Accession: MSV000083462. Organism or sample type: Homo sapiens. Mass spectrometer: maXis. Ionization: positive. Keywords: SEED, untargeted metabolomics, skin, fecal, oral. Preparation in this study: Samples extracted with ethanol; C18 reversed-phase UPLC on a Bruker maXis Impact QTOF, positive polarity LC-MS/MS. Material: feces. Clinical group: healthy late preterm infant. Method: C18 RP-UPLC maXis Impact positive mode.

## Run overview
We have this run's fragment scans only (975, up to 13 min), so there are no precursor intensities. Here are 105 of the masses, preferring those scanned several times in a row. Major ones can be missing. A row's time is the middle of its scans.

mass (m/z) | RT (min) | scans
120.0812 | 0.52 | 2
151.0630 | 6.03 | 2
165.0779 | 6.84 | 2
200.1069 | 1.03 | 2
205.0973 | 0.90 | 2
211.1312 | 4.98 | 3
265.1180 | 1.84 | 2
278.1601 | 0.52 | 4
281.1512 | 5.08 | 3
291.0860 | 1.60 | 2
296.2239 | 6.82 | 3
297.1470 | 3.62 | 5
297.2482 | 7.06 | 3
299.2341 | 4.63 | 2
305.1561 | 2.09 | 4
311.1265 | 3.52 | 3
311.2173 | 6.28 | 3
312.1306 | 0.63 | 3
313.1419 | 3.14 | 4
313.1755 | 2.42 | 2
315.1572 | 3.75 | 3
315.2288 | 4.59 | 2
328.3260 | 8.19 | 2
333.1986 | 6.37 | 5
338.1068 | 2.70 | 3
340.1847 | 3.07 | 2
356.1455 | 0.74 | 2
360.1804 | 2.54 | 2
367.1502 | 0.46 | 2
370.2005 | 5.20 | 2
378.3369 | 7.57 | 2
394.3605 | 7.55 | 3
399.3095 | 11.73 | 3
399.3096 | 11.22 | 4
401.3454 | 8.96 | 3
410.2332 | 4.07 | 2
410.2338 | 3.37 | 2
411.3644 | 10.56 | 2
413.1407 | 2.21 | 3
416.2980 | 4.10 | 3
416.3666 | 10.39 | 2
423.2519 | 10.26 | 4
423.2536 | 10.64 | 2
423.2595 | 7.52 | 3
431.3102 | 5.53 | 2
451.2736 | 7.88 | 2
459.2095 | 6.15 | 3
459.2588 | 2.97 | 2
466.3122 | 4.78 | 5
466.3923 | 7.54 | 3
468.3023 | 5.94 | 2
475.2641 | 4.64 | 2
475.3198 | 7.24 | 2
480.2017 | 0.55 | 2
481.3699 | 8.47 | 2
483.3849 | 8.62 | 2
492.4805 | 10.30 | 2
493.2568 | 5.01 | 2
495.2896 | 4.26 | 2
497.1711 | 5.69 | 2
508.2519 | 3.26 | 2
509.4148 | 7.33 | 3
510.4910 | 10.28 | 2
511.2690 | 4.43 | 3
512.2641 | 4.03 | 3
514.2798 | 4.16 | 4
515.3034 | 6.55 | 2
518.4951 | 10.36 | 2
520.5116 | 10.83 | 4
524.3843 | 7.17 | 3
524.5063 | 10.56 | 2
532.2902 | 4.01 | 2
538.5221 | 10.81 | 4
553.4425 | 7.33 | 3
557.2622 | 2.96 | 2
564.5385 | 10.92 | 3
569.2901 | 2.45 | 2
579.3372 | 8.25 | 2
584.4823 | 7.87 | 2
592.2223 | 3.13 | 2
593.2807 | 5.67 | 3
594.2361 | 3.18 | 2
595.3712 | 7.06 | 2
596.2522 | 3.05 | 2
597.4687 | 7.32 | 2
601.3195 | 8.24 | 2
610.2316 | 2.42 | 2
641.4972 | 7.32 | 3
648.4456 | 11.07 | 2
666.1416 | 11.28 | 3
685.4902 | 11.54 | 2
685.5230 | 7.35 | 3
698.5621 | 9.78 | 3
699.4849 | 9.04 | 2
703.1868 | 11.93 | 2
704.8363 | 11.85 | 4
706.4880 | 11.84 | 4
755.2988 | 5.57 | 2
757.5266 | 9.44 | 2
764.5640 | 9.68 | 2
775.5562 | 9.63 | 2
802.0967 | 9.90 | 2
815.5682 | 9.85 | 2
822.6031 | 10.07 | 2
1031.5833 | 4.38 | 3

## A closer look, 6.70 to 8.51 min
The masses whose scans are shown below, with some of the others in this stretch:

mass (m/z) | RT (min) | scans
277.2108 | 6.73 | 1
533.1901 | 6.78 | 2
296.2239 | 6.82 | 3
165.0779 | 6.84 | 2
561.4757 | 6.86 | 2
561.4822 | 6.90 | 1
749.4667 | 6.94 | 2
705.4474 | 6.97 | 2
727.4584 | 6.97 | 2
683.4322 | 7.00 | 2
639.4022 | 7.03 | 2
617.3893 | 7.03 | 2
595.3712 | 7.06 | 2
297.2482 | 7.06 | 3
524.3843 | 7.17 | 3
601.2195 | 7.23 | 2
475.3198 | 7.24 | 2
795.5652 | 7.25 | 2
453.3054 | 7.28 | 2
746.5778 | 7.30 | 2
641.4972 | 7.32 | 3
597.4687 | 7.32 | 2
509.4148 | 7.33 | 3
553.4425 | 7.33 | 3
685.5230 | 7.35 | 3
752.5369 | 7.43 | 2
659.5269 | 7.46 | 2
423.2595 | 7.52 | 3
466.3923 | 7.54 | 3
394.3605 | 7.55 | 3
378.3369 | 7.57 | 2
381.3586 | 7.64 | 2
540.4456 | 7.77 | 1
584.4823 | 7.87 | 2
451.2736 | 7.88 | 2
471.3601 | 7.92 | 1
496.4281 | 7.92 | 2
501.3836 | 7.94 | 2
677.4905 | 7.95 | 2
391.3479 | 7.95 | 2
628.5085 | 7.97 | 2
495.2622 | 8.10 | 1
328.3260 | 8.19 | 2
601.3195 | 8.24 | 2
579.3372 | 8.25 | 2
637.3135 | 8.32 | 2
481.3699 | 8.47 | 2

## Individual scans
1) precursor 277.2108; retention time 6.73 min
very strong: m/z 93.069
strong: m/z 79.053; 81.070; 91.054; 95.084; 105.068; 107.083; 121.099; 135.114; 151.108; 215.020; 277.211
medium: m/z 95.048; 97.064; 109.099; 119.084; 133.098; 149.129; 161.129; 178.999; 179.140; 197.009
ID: Best ion formula, uncertain: C16H30NaO2+. This scan alone may not settle the call.

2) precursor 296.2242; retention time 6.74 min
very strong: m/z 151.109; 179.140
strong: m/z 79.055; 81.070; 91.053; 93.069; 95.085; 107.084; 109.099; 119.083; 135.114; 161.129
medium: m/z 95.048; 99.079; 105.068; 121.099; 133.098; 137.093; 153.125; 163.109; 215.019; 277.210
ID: The ion is C17H30NO3+. Some main peaks are unassigned, so the spectrum may be mixed.

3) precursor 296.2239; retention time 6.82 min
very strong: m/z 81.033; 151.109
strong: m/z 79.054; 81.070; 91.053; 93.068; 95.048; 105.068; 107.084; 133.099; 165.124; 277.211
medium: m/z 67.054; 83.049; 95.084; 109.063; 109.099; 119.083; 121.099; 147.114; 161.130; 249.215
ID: The ion is C17H30NO3+. This scan alone may not settle the call. Some main peaks are unassigned, so the spectrum may be mixed.

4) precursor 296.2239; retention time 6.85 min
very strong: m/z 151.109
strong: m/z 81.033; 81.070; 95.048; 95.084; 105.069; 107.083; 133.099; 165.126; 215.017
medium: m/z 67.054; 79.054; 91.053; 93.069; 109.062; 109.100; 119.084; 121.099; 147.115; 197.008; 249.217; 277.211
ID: The ion is C17H30NO3+. This scan alone may not settle the call.

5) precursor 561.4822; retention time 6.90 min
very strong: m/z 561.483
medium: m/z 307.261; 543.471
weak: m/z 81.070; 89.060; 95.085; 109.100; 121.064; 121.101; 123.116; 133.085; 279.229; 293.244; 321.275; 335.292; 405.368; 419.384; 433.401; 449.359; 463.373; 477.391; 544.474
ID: The ion is C36H65O4+. Likely class: Fatty Acyls.

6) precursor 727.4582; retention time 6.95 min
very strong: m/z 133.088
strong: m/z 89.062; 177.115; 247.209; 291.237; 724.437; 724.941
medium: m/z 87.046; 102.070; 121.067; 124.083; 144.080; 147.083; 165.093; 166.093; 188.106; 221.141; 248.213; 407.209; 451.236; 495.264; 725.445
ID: Best ion formula, uncertain: C37H68NaO12+. Another ion of the same compound would help confirm this.

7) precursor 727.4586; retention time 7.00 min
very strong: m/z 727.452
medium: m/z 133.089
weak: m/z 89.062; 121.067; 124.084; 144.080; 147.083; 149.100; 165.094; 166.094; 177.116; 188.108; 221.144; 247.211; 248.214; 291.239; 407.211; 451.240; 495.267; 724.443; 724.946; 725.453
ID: Best ion formula, uncertain: C37H68NaO12+. Another ion of the same compound would help confirm this.

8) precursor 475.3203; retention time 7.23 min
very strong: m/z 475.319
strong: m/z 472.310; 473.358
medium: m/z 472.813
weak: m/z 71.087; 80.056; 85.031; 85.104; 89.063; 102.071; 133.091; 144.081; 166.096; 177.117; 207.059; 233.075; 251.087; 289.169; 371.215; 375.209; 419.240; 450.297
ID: Best ion formula, uncertain: C27H43N2O5+. The call may need more than this one scan.

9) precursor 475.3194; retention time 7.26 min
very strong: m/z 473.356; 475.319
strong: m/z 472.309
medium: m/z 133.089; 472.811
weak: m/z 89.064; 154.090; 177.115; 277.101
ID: Best ion formula, uncertain: C27H43N2O5+. The call may need more than this one scan. Some main peaks are unassigned, so the spectrum may be mixed.

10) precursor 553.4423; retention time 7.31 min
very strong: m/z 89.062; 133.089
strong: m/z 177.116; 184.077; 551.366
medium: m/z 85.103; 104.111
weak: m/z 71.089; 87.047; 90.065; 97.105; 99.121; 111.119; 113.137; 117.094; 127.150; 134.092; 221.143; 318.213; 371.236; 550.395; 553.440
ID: Best ion formula, uncertain: C28H61N2O8+. Another ion of the same compound would help confirm this.

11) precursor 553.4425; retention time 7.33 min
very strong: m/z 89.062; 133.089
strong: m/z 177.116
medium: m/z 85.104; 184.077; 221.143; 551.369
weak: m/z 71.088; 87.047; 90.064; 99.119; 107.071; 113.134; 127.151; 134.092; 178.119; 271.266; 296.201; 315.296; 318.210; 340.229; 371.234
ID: Best ion formula, uncertain: C28H61N2O8+. Another ion of the same compound would help confirm this.

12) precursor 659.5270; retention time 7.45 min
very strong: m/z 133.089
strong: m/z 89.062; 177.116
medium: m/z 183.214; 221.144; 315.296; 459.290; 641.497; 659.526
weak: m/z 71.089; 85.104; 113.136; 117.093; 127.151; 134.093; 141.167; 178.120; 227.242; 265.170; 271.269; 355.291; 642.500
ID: Best ion formula, uncertain: C39H72NaO6+. The call may need more than this one scan. Some main peaks are unassigned, so the spectrum may be mixed.

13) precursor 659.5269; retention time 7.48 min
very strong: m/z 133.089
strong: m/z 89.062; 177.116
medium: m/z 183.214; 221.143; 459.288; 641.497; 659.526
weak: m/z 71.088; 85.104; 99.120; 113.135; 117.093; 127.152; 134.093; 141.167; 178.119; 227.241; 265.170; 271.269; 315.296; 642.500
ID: Best ion formula, uncertain: C39H72NaO6+. The call may need more than this one scan. Some main peaks are unassigned, so the spectrum may be mixed.

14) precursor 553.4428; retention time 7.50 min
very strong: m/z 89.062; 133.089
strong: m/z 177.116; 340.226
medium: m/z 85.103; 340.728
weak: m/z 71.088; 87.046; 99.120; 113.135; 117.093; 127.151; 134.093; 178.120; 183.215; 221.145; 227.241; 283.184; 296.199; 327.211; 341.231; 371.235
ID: Best ion formula, uncertain: C28H61N2O8+. Another ion of the same compound would help confirm this. Some main peaks are unassigned, so the spectrum may be mixed.

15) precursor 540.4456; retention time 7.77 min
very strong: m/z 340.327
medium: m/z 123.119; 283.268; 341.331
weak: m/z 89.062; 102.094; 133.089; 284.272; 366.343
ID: Best ion formula, uncertain: C28H62NO8+. This scan alone may not settle the call.

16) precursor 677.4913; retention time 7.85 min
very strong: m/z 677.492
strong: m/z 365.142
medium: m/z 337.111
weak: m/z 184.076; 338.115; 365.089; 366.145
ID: Best ion formula, uncertain: C38H70NaO8+. Another ion of the same compound would help confirm this.

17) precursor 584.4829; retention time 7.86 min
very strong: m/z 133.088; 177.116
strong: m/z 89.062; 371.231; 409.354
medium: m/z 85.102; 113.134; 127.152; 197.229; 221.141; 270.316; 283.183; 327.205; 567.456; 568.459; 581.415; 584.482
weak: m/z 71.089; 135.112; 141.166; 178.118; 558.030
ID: Best ion formula, uncertain: C34H66NO6+. The call may need more than this one scan.

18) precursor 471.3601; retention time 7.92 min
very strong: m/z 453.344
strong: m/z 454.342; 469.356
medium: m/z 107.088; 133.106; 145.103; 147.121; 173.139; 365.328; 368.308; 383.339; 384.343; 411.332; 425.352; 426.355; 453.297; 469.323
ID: Best ion formula, uncertain: C29H47N2O3+. This scan alone may not settle the call.

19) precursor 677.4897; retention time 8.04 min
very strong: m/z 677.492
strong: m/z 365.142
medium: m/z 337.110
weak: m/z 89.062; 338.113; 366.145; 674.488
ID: Best ion formula, uncertain: C38H70NaO8+. Another ion of the same compound would help confirm this.

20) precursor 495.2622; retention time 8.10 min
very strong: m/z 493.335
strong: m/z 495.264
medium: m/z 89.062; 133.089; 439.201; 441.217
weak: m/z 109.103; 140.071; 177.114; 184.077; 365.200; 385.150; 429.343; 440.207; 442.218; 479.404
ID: Best ion formula, uncertain: C30H40O4P+. This scan alone may not settle the call.

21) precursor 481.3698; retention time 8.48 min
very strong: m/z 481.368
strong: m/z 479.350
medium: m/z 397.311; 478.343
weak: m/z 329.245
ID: Best ion formula, uncertain: C30H50NaO3+. Another ion of the same compound would help confirm this.

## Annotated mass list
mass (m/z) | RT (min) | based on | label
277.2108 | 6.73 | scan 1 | tentatively C16H30NaO2+
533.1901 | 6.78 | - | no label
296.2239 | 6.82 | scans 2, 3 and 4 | probably C17H30NO3+ (the spectrum may be mixed)
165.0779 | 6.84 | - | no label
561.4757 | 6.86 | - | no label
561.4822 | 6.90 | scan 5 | C36H65O4+
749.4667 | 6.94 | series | likely a PEG-type polymer or detergent, in a series 44.026 Da apart in neutral mass
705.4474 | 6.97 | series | likely a PEG-type polymer or detergent, in a series 44.026 Da apart in neutral mass
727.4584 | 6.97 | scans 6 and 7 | tentatively C37H68NaO12+, in a PEG-type series, so probably a contaminant
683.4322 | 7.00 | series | likely a PEG-type polymer or detergent, in a series 44.026 Da apart in neutral mass
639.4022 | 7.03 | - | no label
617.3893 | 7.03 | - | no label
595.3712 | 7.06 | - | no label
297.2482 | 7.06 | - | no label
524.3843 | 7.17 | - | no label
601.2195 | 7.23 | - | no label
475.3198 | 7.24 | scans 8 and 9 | tentatively C27H43N2O5+
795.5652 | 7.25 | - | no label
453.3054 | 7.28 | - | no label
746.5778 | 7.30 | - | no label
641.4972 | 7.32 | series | likely a PEG-type polymer or detergent, in a series 44.026 Da apart in neutral mass
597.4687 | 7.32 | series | likely a PEG-type polymer or detergent, in a series 44.026 Da apart in neutral mass
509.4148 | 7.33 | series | likely a PEG-type polymer or detergent, in a series 44.026 Da apart in neutral mass
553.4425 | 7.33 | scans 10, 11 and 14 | tentatively C28H61N2O8+
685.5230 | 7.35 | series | likely a PEG-type polymer or detergent, in a series 44.026 Da apart in neutral mass
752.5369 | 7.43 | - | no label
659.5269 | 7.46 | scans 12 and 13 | tentatively C39H72NaO6+ (the spectrum may be mixed)
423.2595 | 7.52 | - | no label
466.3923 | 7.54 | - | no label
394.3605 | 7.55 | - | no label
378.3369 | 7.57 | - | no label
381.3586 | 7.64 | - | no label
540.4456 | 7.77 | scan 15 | tentatively C28H62NO8+
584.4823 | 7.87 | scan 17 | tentatively C34H66NO6+
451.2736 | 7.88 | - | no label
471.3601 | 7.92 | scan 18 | tentatively C29H47N2O3+
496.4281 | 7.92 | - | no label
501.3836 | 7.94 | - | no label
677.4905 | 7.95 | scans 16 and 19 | tentatively C38H70NaO8+
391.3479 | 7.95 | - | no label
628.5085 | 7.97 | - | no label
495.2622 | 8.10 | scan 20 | tentatively C30H40O4P+
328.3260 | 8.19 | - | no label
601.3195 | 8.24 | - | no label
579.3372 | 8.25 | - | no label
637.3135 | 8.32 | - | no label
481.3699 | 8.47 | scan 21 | tentatively C30H50NaO3+